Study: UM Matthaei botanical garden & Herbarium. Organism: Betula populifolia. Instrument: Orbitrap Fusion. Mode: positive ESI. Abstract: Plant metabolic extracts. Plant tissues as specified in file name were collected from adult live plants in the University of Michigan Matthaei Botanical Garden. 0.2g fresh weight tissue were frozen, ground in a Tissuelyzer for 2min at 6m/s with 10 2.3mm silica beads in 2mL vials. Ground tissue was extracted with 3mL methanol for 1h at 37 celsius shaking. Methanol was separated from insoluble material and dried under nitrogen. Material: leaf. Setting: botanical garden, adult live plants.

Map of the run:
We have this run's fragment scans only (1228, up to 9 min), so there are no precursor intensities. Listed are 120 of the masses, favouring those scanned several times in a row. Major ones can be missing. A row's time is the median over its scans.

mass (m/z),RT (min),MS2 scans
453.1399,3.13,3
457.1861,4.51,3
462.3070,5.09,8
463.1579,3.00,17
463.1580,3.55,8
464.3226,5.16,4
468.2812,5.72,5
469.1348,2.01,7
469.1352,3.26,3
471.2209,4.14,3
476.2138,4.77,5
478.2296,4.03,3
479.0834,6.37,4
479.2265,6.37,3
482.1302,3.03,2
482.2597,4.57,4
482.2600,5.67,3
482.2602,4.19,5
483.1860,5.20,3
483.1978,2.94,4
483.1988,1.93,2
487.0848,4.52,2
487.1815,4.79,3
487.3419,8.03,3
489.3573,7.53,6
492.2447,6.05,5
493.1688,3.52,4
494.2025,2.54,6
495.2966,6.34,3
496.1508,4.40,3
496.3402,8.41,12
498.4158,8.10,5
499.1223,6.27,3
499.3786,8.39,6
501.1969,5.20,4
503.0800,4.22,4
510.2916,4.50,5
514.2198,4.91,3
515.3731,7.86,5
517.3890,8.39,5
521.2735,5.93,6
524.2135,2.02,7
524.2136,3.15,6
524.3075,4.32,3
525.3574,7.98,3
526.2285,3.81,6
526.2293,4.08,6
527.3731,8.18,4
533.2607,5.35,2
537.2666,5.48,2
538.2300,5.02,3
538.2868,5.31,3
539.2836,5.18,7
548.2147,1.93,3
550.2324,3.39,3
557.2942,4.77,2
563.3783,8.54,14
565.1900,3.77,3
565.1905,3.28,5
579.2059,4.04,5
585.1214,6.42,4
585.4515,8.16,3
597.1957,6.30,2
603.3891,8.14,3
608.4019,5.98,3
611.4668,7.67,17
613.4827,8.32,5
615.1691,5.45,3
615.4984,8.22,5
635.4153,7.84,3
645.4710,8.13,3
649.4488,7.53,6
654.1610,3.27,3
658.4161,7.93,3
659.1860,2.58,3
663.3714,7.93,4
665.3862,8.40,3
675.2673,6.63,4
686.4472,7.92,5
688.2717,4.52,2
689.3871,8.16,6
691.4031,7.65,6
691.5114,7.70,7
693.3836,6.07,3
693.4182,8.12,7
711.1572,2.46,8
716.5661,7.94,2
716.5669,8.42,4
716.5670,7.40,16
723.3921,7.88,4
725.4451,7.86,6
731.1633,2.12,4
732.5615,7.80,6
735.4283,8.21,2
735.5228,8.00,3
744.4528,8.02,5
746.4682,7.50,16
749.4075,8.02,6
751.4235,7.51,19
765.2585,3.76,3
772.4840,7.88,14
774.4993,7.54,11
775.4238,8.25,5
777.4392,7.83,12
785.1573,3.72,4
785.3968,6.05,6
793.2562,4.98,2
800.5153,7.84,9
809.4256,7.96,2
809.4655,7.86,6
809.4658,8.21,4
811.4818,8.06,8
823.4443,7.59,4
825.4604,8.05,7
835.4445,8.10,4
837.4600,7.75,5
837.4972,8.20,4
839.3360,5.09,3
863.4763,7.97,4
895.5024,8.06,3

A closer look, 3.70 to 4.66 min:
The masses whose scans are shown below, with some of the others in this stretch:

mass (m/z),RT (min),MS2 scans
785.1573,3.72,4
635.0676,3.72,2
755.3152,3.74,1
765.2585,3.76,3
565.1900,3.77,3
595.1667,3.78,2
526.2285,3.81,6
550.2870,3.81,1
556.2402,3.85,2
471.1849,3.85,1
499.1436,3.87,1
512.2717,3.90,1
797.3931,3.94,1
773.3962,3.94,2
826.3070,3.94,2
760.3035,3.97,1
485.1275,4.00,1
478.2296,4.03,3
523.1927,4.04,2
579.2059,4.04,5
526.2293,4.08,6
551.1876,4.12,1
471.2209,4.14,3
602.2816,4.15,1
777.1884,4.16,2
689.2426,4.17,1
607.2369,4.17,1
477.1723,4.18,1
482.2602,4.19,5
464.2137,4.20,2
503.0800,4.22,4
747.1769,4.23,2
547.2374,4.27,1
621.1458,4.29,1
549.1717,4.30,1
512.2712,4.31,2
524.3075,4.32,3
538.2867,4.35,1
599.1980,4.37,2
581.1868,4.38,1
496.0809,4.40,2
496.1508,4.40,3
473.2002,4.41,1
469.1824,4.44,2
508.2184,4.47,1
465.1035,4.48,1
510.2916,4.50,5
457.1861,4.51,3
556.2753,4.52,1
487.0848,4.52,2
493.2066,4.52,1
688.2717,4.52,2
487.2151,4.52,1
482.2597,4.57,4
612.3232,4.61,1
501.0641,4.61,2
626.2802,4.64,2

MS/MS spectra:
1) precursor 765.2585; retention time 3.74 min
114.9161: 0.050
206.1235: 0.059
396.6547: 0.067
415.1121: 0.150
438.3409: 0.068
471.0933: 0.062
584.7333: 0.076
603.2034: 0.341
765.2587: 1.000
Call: [M+Na]+ of C34H46O18; a weak lead is Eleutheroside E, COc1cc(C2OCC3C(c4cc(OC)c(OC5OC(CO)C(O)C(O)C5O)c(OC)c4)OCC23)cc(OC)c1OC1OC(CO)C(O)C(O)C1O or something close to it. Class: Lignan glycosides.
Assigned peaks:
- 765.2587 C34H46NaO18+ precursor
- 603.2034 C28H36NaO13+
- 471.0933 C21H20NaO11+

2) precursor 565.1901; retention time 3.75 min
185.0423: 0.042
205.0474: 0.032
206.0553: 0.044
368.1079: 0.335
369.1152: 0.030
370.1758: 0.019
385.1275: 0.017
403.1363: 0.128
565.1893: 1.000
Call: Ion C25H34NaO13+, likely [M+Na]+ of C25H34O13; structure open.
Candidates for C25H34O13 [M+Na]+, with the chance of each:
- COc1cc(C(O)C(CO)Oc2c(O)cc(CCCO)cc2OC2OC(CO)C(O)C(O)C2O)ccc1O, p=0.13
- none of these, p=0.87
Assigned peaks:
- 565.1893 C25H34NaO13+ precursor
- 403.1363 C19H24NaO8+
- 385.1275 C19H22NaO7+
- 369.1152 C15H22NaO9+
- 368.1079 C15H21NaO9+•
- 206.0553 C9H11NaO4+•
- 205.0474 C9H10NaO4+
- 185.0423 C6H10NaO5+

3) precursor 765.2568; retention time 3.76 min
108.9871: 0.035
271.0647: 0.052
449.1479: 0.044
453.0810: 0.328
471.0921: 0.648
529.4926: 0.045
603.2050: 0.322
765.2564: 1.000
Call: [M+Na]+ of C34H46O18; a weak lead is Eleutheroside E, COc1cc(C2OCC3C(c4cc(OC)c(OC5OC(CO)C(O)C(O)C5O)c(OC)c4)OCC23)cc(OC)c1OC1OC(CO)C(O)C(O)C1O or something close to it.
Candidates for C34H46O18 [M+Na]+, with the chance of each:
- Eleutheroside E, COc1cc(C2OCC3C(c4cc(OC)c(OC5OC(CO)C(O)C(O)C5O)c(OC)c4)OCC23)cc(OC)c1OC1OC(CO)C(O)C(O)C1O, p=0.46
- COc1cc(C2OCC3C(c4cc(OC)c(OC5OC(CO)C(O)C(O)C5O)c(OC)c4)OCC23)cc(CO)c1OC1OC(CO)C(O)C(O)C1O, p=0.11
- COc1cc(C2OCC3C(c4ccc(OC)c(OC5OC(CO)C(O)C(O)C5O)c4OC)OCC23)cc(OC)c1OC1OC(CO)C(O)C(O)C1O, p=0.03
- none of these, p=0.40
Assigned peaks:
- 765.2564 C34H46NaO18+ precursor
- 603.2050 C28H36NaO13+
- 471.0921 C21H20NaO11+
- 453.0810 C21H18NaO10+

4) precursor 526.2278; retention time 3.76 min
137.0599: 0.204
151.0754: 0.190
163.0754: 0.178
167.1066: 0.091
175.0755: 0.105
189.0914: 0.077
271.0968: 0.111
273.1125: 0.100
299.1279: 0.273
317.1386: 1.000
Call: [M+NH4]+ of C25H32O11; a weak lead is 4,7'-Epoxy-3'-methoxy-4',5,9,9'-lignanetetrol 9'-glucoside, COc1cc(C2Oc3c(O)cc(CCCO)cc3C2COC2OC(CO)C(O)C(O)C2O)ccc1O or something close to it. Class: 2-arylbenzofuran flavonoids.
Candidates for C25H32O11 [M+NH4]+, with the chance of each:
- 4,7'-Epoxy-3'-methoxy-4',5,9,9'-lignanetetrol 9'-glucoside, COc1cc(C2Oc3c(O)cc(CCCO)cc3C2COC2OC(CO)C(O)C(O)C2O)ccc1O, p=0.28
- Massonianoside D, COc1cc(C2Oc3c(O)cc(CCCO)cc3C2CO)ccc1OC1OC(CO)C(O)C(O)C1O, p=0.04
- none of these, p=0.68
Assigned peaks:
- 317.1386 C18H21O5+
- 299.1279 C18H19O4+
- 273.1125 C16H17O4+
- 271.0968 C16H15O4+
- 189.0914 C12H13O2+
- 175.0755 C11H11O2+
- 167.1066 C10H15O2+
- 163.0754 C10H11O2+
- 151.0754 C9H11O2+
- 137.0599 C8H9O2+

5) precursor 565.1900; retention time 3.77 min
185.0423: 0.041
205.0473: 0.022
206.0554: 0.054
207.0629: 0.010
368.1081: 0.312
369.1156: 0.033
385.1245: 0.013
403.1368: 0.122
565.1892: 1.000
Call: Ion C25H34NaO13+, likely [M+Na]+ of C25H34O13; structure open.
Candidates for C25H34O13 [M+Na]+, with the chance of each:
- COc1cc(C(O)C(CO)Oc2c(O)cc(CCCO)cc2OC2OC(CO)C(O)C(O)C2O)ccc1O, p=0.13
- none of these, p=0.87
Assigned peaks:
- 565.1892 C25H34NaO13+ precursor
- 403.1368 C19H24NaO8+
- 369.1156 C15H22NaO9+
- 368.1081 C15H21NaO9+•
- 206.0554 C9H11NaO4+•
- 205.0473 C9H10NaO4+
- 185.0423 C6H10NaO5+

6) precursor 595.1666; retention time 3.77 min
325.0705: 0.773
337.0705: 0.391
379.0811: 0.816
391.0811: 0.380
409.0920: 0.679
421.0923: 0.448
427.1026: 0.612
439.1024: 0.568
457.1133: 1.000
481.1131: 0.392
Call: Putatively Vicenin 2 (C27H30O15, [M+H]+): O=c1cc(-c2ccc(O)cc2)oc2c(C3OC(CO)C(O)C(O)C3O)c(O)c(C3OC(CO)C(O)C(O)C3O)c(O)c12.
Assigned peaks:
- 481.1131 C25H21O10+
- 457.1133 C23H21O10+
- 427.1026 C22H19O9+
- 337.0705 C19H13O6+
- 325.0705 C18H13O6+

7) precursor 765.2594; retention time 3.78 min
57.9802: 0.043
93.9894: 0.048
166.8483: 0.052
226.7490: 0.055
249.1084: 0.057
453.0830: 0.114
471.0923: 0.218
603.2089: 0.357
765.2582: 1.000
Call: [M+Na]+ of C34H46O18; a weak lead is Eleutheroside E, COc1cc(C2OCC3C(c4cc(OC)c(OC5OC(CO)C(O)C(O)C5O)c(OC)c4)OCC23)cc(OC)c1OC1OC(CO)C(O)C(O)C1O or something close to it. This scan alone may not settle the call.
Assigned peaks:
- 765.2582 C34H46NaO18+ precursor
- 471.0923 C21H20NaO11+

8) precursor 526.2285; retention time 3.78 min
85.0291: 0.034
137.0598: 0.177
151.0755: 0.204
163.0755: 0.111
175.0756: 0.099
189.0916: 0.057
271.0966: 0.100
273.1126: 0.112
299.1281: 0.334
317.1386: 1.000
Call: [M+NH4]+ of C25H32O11; a weak lead is 4,7'-Epoxy-3'-methoxy-4',5,9,9'-lignanetetrol 9'-glucoside, COc1cc(C2Oc3c(O)cc(CCCO)cc3C2COC2OC(CO)C(O)C(O)C2O)ccc1O or something close to it.
Candidates for C25H32O11 [M+NH4]+, with the chance of each:
- 4,7'-Epoxy-3'-methoxy-4',5,9,9'-lignanetetrol 9'-glucoside, COc1cc(C2Oc3c(O)cc(CCCO)cc3C2COC2OC(CO)C(O)C(O)C2O)ccc1O, p=0.28
- Massonianoside D, COc1cc(C2Oc3c(O)cc(CCCO)cc3C2CO)ccc1OC1OC(CO)C(O)C(O)C1O, p=0.04
- none of these, p=0.68
Assigned peaks:
- 317.1386 C18H21O5+
- 299.1281 C18H19O4+
- 273.1126 C16H17O4+
- 271.0966 C16H15O4+
- 189.0916 C12H13O2+
- 175.0756 C11H11O2+
- 163.0755 C10H11O2+
- 151.0755 C9H11O2+
- 137.0598 C8H9O2+

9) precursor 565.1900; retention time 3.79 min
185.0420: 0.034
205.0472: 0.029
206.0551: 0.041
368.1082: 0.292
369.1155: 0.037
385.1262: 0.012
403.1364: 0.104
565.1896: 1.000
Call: Ion C25H34NaO13+, likely [M+Na]+ of C25H34O13; structure open.
Candidates for C25H34O13 [M+Na]+, with the chance of each:
- COc1cc(C(O)C(CO)Oc2c(O)cc(CCCO)cc2OC2OC(CO)C(O)C(O)C2O)ccc1O, p=0.13
- none of these, p=0.87
Assigned peaks:
- 565.1896 C25H34NaO13+ precursor
- 403.1364 C19H24NaO8+
- 385.1262 C19H22NaO7+
- 369.1155 C15H22NaO9+
- 368.1082 C15H21NaO9+•
- 206.0551 C9H11NaO4+•
- 205.0472 C9H10NaO4+
- 185.0420 C6H10NaO5+

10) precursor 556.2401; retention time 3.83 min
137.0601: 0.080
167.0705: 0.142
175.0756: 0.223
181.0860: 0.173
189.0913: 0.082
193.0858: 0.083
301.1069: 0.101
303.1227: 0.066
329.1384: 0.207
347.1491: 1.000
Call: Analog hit: a known compound | COc1ccc(C2Oc3c(OC)cc(CCCO)cc3C2COC2OC(CO)C(O)C(O)C2O)cc1OC | [M+NH4]+ | delta +1.9793 | +O -CH2. Ion C26H38NO12+, neutral C26H34O12. The link is tentative.
Assigned peaks:
- 347.1491 C19H23O6+
- 329.1384 C19H21O5+
- 303.1227 C17H19O5+
- 301.1069 C17H17O5+
- 189.0913 C12H13O2+
- 175.0756 C11H11O2+
- 167.0705 C9H11O3+
- 137.0601 C8H9O2+

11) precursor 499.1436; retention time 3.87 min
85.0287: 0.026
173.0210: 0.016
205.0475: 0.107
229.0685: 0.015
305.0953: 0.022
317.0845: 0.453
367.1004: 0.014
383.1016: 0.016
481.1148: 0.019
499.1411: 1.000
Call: Ion C20H28NaO13+, likely [M+Na]+ of C20H28O13; structure open.
Assigned peaks:
- 499.1411 C20H28NaO13+ precursor
- 317.0845 C11H18NaO9+
- 205.0475 C9H10NaO4+
- 85.0287 C4H5O2+

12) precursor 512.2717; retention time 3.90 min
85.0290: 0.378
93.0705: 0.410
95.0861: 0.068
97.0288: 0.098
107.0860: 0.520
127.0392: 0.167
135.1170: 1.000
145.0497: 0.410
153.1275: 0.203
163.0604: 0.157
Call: Ion C22H42NO12+, likely [M+NH4]+ of C22H38O12; structure open.
Assigned peaks:
- 163.0604 C6H11O5+
- 153.1275 C10H17O+
- 145.0497 C6H9O4+
- 135.1170 C10H15+
- 127.0392 C6H7O3+
- 107.0860 C8H11+
- 97.0288 C5H5O2+
- 95.0861 C7H11+
- 93.0705 C7H9+
- 85.0290 C4H5O2+

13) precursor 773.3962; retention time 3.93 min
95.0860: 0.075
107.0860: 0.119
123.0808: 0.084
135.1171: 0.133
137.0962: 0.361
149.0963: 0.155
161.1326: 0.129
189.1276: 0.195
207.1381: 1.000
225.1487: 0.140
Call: The ion is C38H61O16+.
Assigned peaks:
- 225.1487 C13H21O3+
- 207.1381 C13H19O2+
- 189.1276 C13H17O+
- 161.1326 C12H17+
- 149.0963 C10H13O+
- 137.0962 C9H13O+
- 135.1171 C10H15+
- 123.0808 C8H11O+
- 107.0860 C8H11+
- 95.0860 C7H11+

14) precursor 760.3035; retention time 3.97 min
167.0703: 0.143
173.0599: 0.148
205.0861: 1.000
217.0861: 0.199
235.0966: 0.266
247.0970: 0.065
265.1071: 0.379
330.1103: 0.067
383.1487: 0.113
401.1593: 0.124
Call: [M+NH4]+ of Eleutheroside E (C34H46O18); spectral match. COc1cc(C2OCC3C(c4cc(OC)c(OC5OC(CO)C(O)C(O)C5O)c(OC)c4)OCC23)cc(OC)c1OC1OC(CO)C(O)C(O)C1O A positional isomer or stereoisomer could give the same spectrum.
Assigned peaks:
- 401.1593 C22H25O7+
- 383.1487 C22H23O6+
- 265.1071 C14H17O5+
- 247.0970 C14H15O4+
- 235.0966 C13H15O4+
- 217.0861 C13H13O3+
- 205.0861 C12H13O3+
- 173.0599 C11H9O2+
- 167.0703 C9H11O3+

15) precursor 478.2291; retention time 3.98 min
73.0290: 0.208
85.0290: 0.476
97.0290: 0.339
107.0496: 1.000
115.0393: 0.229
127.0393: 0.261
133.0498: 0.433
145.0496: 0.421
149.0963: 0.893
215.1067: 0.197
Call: Ion C21H36NO11+, likely [M+NH4]+ of C21H32O11; structure open.
Candidates for C21H32O11 [M+NH4]+, with the chance of each:
- CC(CCc1ccc(O)cc1)OC1OC(COC2OC(CO)C(O)C2O)C(O)C(O)C1O, p=0.20
- CC(CCc1ccc(O)cc1)OC1OC(COC2OCC(O)(CO)C2O)C(O)C(O)C1O, p=0.08
- CC(CCc1ccc(O)cc1)OC1OC(COC2OCC(O)C(O)C2O)C(O)C(O)C1O, p=0.07
- none of these, p=0.65
Assigned peaks:
- 215.1067 C14H15O2+
- 149.0963 C10H13O+
- 145.0496 C6H9O4+
- 133.0498 C5H9O4+
- 127.0393 C6H7O3+
- 115.0393 C5H7O3+
- 107.0496 C7H7O+
- 97.0290 C5H5O2+
- 85.0290 C4H5O2+
- 73.0290 C3H5O2+

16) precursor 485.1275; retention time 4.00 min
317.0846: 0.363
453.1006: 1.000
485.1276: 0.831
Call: Ion C19H26NaO13+, likely [M+Na]+ of C19H26O13; structure open.
Assigned peaks:
- 485.1276 C19H26NaO13+ precursor
- 453.1006 C18H22NaO12+
- 317.0846 C11H18NaO9+

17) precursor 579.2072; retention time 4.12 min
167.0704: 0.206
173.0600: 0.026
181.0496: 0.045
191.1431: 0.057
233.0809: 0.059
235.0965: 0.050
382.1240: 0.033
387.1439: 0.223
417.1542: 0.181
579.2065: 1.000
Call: The ion is C28H35O13+.
Candidates for C28H36O14 [M+H-H2O]+, with the chance of each:
- COc1cc(C2OCC3(OC4OC(CO)C(O)C(O)C4O)C(c4cc(OC)c(O)c(OC)c4)OCC23)cc(OC)c1O, p=0.15
- none of these, p=0.85
Assigned peaks:
- 579.2065 C28H35O13+ precursor
- 417.1542 C22H25O8+
- 387.1439 C21H23O7+
- 235.0965 C13H15O4+
- 233.0809 C13H13O4+
- 191.1431 C13H19O+
- 181.0496 C9H9O4+
- 173.0600 C11H9O2+
- 167.0704 C9H11O3+

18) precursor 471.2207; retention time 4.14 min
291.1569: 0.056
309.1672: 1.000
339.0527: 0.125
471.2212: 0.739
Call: Ion C21H36NaO10+, likely [M+Na]+ of C21H36O10; structure open.
Assigned peaks:
- 471.2212 C21H36NaO10+ precursor
- 309.1672 C15H26NaO5+
- 291.1569 C15H24NaO4+

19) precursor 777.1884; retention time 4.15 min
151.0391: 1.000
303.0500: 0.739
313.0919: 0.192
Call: The ion is C35H37O20+.
Assigned peaks:
- 313.0919 C14H17O8+
- 303.0500 C15H11O7+
- 151.0391 C8H7O3+

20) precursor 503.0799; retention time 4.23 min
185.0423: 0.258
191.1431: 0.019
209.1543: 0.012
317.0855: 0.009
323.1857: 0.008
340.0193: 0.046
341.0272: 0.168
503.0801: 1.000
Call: [M+Na]+ of C21H20O13; a weak lead is Myricetin-3-O-galactoside, O=c1c(OC2OC(CO)C(O)C(O)C2O)c(-c2cc(O)c(O)c(O)c2)oc2cc(O)cc(O)c12 or something close to it. Class: Flavonoids.
Assigned peaks:
- 503.0801 C21H20NaO13+ precursor
- 341.0272 C15H10NaO8+
- 340.0193 C15H9NaO8+•
- 185.0423 C6H10NaO5+

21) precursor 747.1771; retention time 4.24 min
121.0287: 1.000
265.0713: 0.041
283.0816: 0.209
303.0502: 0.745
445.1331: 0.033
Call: Ion C34H35O19+, likely [M+H]+ of C34H34O19; structure open.
Assigned peaks:
- 303.0502 C15H11O7+
- 283.0816 C13H15O7+
- 265.0713 C13H13O6+
- 121.0287 C7H5O2+

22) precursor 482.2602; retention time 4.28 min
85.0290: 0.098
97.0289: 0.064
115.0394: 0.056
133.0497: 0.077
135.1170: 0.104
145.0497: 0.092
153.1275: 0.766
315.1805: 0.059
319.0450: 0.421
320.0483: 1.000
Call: Ion C21H40NO11+, likely [M+NH4]+ of C21H36O11; structure open. Some main peaks are unassigned, so the spectrum may be mixed.

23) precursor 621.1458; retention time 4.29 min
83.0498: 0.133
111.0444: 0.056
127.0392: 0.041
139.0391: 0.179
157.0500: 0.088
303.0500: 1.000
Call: The ion is C28H29O16+. Class: Flavonoids.
Assigned peaks:
- 303.0500 C15H11O7+
- 157.0500 C7H9O4+
- 139.0391 C7H7O3+
- 127.0392 C6H7O3+
- 111.0444 C6H7O2+
- 83.0498 C5H7O+

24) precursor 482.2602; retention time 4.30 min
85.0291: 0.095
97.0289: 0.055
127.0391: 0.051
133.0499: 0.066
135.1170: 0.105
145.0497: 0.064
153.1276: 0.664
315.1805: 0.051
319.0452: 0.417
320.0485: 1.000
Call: Ion C21H40NO11+, likely [M+NH4]+ of C21H36O11; structure open. Some main peaks are unassigned, so the spectrum may be mixed.

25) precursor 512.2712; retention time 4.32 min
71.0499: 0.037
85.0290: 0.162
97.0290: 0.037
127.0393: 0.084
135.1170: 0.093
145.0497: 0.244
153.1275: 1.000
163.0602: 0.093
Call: Ion C22H42NO12+, likely [M+NH4]+ of C22H38O12; structure open.
Assigned peaks:
- 163.0602 C6H11O5+
- 153.1275 C10H17O+
- 145.0497 C6H9O4+
- 135.1170 C10H15+
- 127.0393 C6H7O3+
- 85.0290 C4H5O2+

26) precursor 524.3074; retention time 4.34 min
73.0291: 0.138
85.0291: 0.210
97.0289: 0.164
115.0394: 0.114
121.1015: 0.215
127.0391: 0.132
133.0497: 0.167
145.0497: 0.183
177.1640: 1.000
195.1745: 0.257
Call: Ion C24H46NO11+, likely [M+NH4]+ of C24H42O11; structure open. Class: Prenol lipids.
Assigned peaks:
- 195.1745 C13H23O+
- 177.1640 C13H21+
- 145.0497 C6H9O4+
- 133.0497 C5H9O4+
- 127.0391 C6H7O3+
- 121.1015 C9H13+
- 115.0394 C5H7O3+
- 97.0289 C5H5O2+
- 85.0291 C4H5O2+
- 73.0291 C3H5O2+

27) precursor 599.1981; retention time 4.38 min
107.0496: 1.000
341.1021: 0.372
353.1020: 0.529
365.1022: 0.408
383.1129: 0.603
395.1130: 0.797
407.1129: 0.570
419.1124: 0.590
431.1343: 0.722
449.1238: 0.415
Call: Likely Phloretin + C-Hex, C-Hex, O=C(CCc1ccc(O)cc1)c1c(O)c(C2OC(CO)C(O)C(O)C2O)c(O)c(C2OC(CO)C(O)C(O)C2O)c1O (C27H34O15, [M+H]+).
Candidates for C27H34O15 [M+H]+, with the chance of each:
- Phloretin + C-Hex, C-Hex, O=C(CCc1ccc(O)cc1)c1c(O)c(C2OC(CO)C(O)C(O)C2O)c(O)c(C2OC(CO)C(O)C(O)C2O)c1O, p=0.75
- O=C(CCc1cc(C2OC(CO)C(O)C(O)C2O)c(O)c(C2OC(CO)C(O)C(O)C2O)c1)c1c(O)cc(O)cc1O, p=0.04
- none of these, p=0.21
Assigned peaks:
- 449.1238 C25H21O8+
- 431.1343 C22H23O9+
- 419.1124 C24H19O7+
- 341.1021 C19H17O6+
- 107.0496 C7H7O+ hydroxybenzyl

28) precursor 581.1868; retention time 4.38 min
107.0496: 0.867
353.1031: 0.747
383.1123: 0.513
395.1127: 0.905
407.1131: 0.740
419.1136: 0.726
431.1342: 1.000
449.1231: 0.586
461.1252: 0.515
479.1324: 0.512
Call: Appears at about the same time as scan 27, and together they fit one molecule, C27H34O15, as [M+H]+ there and [M+H-H2O]+ here. So this ion is probably C27H33O14+.
Assigned peaks:
- 479.1324 C26H23O9+
- 461.1252 C26H21O8+
- 449.1231 C25H21O8+
- 431.1342 C22H23O9+
- 419.1136 C24H19O7+
- 383.1123 C21H19O7+
- 353.1031 C20H17O6+
- 107.0496 C7H7O+

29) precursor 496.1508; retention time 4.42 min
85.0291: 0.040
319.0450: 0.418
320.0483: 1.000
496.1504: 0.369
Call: Formula candidates: C23H27N3NaO6S+, score 0.13.

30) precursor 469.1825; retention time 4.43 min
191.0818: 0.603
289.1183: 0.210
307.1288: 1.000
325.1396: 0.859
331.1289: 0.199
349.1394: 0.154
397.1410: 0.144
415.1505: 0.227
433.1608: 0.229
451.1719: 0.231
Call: Ion formula probably C21H29N2O10+.
Assigned peaks:
- 451.1719 C21H27N2O9+
- 433.1608 C21H25N2O8+
- 415.1505 C21H23N2O7+
- 397.1410 C21H21N2O6+
- 349.1394 C17H21N2O6+
- 331.1289 C17H19N2O5+
- 325.1396 C15H21N2O6+
- 307.1288 C15H19N2O5+
- 289.1183 C15H17N2O4+
- 191.0818 C10H11N2O2+

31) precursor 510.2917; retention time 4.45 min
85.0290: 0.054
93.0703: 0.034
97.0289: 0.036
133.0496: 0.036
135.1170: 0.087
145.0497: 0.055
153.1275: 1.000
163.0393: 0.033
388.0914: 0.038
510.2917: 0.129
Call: Ion formula probably C23H44NO11+.
Assigned peaks:
- 510.2917 C23H44NO11+ precursor
- 153.1275 C10H17O+
- 145.0497 C6H9O4+
- 135.1170 C10H15+
- 85.0290 C4H5O2+

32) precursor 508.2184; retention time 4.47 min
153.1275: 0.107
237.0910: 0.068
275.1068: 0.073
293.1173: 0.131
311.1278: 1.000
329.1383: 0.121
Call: Ion C25H34NO10+, likely [M+NH4]+ of C25H30O10; structure open. Class: Diarylheptanoids.
Assigned peaks:
- 329.1383 C19H21O5+
- 311.1278 C19H19O4+
- 275.1068 C19H15O2+
- 237.0910 C16H13O2+
- 153.1275 C10H17O+

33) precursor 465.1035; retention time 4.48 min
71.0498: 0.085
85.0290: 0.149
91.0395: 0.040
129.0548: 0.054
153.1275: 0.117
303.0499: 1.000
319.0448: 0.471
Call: The ion is C21H21O12+. Class: Flavonoids.
Assigned peaks:
- 319.0448 C15H11O8+
- 303.0499 C15H11O7+
- 129.0548 C6H9O3+
- 85.0290 C4H5O2+
- 71.0498 C4H7O+

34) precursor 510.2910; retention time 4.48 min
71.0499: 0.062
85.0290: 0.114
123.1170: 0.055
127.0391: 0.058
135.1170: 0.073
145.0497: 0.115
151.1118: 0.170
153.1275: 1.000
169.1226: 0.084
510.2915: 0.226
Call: Ion formula probably C23H44NO11+.
Assigned peaks:
- 510.2915 C23H44NO11+ precursor
- 169.1226 C10H17O2+
- 153.1275 C10H17O+
- 151.1118 C10H15O+
- 145.0497 C6H9O4+
- 135.1170 C10H15+
- 127.0391 C6H7O3+
- 123.1170 C9H15+
- 85.0290 C4H5O2+
- 71.0499 C4H7O+

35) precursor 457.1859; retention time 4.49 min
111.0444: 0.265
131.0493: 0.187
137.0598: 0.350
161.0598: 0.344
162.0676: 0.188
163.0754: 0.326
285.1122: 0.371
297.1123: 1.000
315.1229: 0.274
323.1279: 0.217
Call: The ion is C25H29O8+.
Assigned peaks:
- 323.1279 C20H19O4+
- 315.1229 C18H19O5+
- 297.1123 C18H17O4+
- 285.1122 C17H17O4+
- 163.0754 C10H11O2+
- 162.0676 C10H10O2+•
- 161.0598 C10H9O2+
- 137.0598 C8H9O2+
- 131.0493 C9H7O+
- 111.0444 C6H7O2+

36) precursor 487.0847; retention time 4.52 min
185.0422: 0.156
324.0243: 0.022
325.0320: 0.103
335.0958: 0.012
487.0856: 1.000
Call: [M+Na]+ of C21H20O12; a weak lead is Hyperoside, O=c1c(OC2OC(CO)C(O)C(O)C2O)c(-c2ccc(O)c(O)c2)oc2cc(O)cc(O)c12 or something close to it. Class: Flavonoids.
Assigned peaks:
- 487.0856 C21H20NaO12+ precursor
- 325.0320 C15H10NaO7+
- 324.0243 C15H9NaO7+•
- 185.0422 C6H10NaO5+

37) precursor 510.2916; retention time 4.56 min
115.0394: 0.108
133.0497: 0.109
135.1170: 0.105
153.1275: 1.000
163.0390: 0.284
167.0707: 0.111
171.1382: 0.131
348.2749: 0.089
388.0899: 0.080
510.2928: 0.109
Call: The ion is C23H44NO11+. This scan alone may not settle the call.
Assigned peaks:
- 510.2928 C23H44NO11+ precursor
- 348.2749 C18H38NO5+
- 171.1382 C10H19O2+
- 167.0707 C9H11O3+
- 163.0390 C9H7O3+
- 153.1275 C10H17O+
- 135.1170 C10H15+
- 133.0497 C5H9O4+
- 115.0394 C5H7O3+

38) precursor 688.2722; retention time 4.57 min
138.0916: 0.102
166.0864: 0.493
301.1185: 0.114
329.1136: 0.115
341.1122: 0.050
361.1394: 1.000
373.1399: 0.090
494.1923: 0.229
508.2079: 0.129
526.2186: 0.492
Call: Ion formula probably C33H42N3O13+.
Assigned peaks:
- 526.2186 C27H32N3O8+
- 508.2079 C27H30N3O7+
- 494.1923 C26H28N3O7+
- 373.1399 C19H21N2O6+
- 361.1394 C18H21N2O6+
- 329.1136 C17H17N2O5+
- 301.1185 C16H17N2O4+
- 166.0864 C9H12NO2+
- 138.0916 C8H12NO+

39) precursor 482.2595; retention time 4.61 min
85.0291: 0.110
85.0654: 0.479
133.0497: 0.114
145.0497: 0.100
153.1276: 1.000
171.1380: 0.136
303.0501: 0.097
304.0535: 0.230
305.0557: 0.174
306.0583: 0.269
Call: Ion C21H40NO11+, likely [M+NH4]+ of C21H36O11; structure open.
Assigned peaks:
- 171.1380 C10H19O2+
- 153.1276 C10H17O+
- 145.0497 C6H9O4+
- 133.0497 C5H9O4+
- 85.0654 C5H9O+
- 85.0291 C4H5O2+

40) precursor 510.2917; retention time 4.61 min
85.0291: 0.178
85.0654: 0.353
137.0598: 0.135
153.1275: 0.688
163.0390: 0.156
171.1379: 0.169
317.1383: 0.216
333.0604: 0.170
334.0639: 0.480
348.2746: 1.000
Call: The ion is C23H44NO11+. This scan alone may not settle the call.
Assigned peaks:
- 348.2746 C18H38NO5+
- 171.1379 C10H19O2+
- 163.0390 C9H7O3+
- 153.1275 C10H17O+
- 137.0598 C8H9O2+
- 85.0654 C5H9O+
- 85.0291 C4H5O2+

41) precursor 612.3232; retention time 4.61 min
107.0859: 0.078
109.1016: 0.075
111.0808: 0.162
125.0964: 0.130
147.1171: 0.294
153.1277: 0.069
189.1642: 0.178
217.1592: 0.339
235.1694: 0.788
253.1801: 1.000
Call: Ion C27H50NO14+, likely [M+NH4]+ of C27H46O14; structure open.
Assigned peaks:
- 253.1801 C15H25O3+
- 235.1694 C15H23O2+
- 217.1592 C15H21O+
- 189.1642 C14H21+
- 153.1277 C10H17O+
- 147.1171 C11H15+
- 125.0964 C8H13O+
- 111.0808 C7H11O+
- 109.1016 C8H13+
- 107.0859 C8H11+

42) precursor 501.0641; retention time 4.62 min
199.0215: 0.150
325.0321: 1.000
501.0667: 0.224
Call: Likely Quercetin-3-O-glucuronide, O=C(O)C1OC(Oc2c(-c3ccc(O)c(O)c3)oc3cc(O)cc(O)c3c2=O)C(O)C(O)C1O or a close isomer (C21H18O13, [M+Na]+).
Assigned peaks:
- 501.0667 C21H18NaO13+ precursor
- 325.0321 C15H10NaO7+
- 199.0215 C6H8NaO6+

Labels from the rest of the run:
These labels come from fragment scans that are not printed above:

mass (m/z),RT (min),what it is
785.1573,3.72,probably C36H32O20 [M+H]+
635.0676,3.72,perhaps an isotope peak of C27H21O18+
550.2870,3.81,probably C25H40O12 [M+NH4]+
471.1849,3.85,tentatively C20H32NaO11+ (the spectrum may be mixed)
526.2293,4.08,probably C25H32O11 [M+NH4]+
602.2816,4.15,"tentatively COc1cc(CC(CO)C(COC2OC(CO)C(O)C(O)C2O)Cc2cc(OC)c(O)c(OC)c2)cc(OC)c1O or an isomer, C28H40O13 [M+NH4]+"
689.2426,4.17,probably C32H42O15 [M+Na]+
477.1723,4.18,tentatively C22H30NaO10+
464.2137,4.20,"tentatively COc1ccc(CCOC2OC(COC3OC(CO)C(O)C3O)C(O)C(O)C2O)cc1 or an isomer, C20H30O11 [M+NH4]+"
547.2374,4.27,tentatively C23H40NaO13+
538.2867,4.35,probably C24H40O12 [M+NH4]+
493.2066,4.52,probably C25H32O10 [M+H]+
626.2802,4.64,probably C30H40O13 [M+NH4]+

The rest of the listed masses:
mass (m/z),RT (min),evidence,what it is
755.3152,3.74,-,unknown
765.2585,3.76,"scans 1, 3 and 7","tentatively Eleutheroside E or an isomer, C34H46O18 [M+Na]+"
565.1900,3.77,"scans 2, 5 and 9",probably C25H34O13 [M+Na]+
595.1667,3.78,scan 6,"putatively Vicenin 2, C27H30O15 [M+H]+"
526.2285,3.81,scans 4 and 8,"tentatively 4,7'-Epoxy-3'-methoxy-4',5,9,9'-lignanetetrol 9'-glucoside or an isomer, C25H32O11 [M+NH4]+"
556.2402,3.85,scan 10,probably C26H34O12 [M+NH4]+
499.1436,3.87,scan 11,probably C20H28O13 [M+Na]+
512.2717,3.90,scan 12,probably C22H38O12 [M+NH4]+
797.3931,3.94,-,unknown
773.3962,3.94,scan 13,C38H61O16+
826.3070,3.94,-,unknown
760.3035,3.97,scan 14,"putatively Eleutheroside E or an isomer, C34H46O18 [M+NH4]+"
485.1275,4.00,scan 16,probably C19H26O13 [M+Na]+
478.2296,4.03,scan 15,probably C21H32O11 [M+NH4]+
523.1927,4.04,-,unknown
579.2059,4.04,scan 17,C28H35O13+
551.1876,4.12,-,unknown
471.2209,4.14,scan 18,probably C21H36O10 [M+Na]+
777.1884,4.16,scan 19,C35H37O20+
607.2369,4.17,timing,probably [M+Na]+ of the molecule that gives 602.2816 (C28H40O13)
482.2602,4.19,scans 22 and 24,probably C21H36O11 [M+NH4]+ (the spectrum may be mixed)
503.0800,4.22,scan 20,"tentatively Myricetin-3-O-galactoside or an isomer, C21H20O13 [M+Na]+"
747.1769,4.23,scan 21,probably C34H34O19 [M+H]+
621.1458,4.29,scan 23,C28H29O16+
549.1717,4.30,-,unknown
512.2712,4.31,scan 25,probably C22H38O12 [M+NH4]+
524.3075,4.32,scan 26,probably C24H42O11 [M+NH4]+
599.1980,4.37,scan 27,"likely Phloretin + C-Hex, C-Hex, C27H34O15 [M+H]+"
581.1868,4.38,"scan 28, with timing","probably [M+H-H2O]+ of the molecule that gives 599.1980 (likely Phloretin + C-Hex, C-Hex)"
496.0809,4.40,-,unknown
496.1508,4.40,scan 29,unknown
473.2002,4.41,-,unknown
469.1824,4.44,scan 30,tentatively C21H29N2O10+
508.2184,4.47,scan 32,probably C25H30O10 [M+NH4]+
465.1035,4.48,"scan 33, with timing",probably [M+H]+ of the molecule that gives 487.0848 (tentatively Hyperoside or an isomer)
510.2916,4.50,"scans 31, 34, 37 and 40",tentatively C23H44NO11+
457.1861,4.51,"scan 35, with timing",probably [M+H-2H2O]+ of the molecule that gives 493.2066 (C25H32O10)
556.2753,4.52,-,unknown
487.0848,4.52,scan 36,"tentatively Hyperoside or an isomer, C21H20O12 [M+Na]+"
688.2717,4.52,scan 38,tentatively C33H42N3O13+
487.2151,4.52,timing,probably [M+Na]+ of the molecule that gives 482.2597 (C21H36O11)
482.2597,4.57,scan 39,probably C21H36O11 [M+NH4]+
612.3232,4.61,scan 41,probably C27H46O14 [M+NH4]+
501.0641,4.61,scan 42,"likely Quercetin-3-O-glucuronide or an isomer, C21H18O13 [M+Na]+"

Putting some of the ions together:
- At 4.15 min, 2 masses probably come from one molecule, tentatively COc1cc(CC(CO)C(COC2OC(CO)C(O)C(O)C2O)Cc2cc(OC)c(O)c(OC)c2)cc(OC)c1O or an isomer (C28H40O13): 602.2816 [M+NH4]+ and 607.2369 [M+Na]+.
- At 4.37 min, 2 masses probably come from one molecule, likely Phloretin + C-Hex, C-Hex (C27H34O15): 599.1980 [M+H]+ and 581.1868 [M+H-H2O]+.
- At 4.52 min, 2 masses probably come from one molecule, tentatively Hyperoside or an isomer (C21H20O12): 487.0848 [M+Na]+ and 465.1035 [M+H]+.
- At 4.52 min, 2 masses probably come from one molecule, C25H32O10: 493.2066 [M+H]+ and 457.1861 [M+H-2H2O]+.
- At 4.57 min, 2 masses probably come from one molecule, C21H36O11: 482.2597 [M+NH4]+ and 487.2151 [M+Na]+.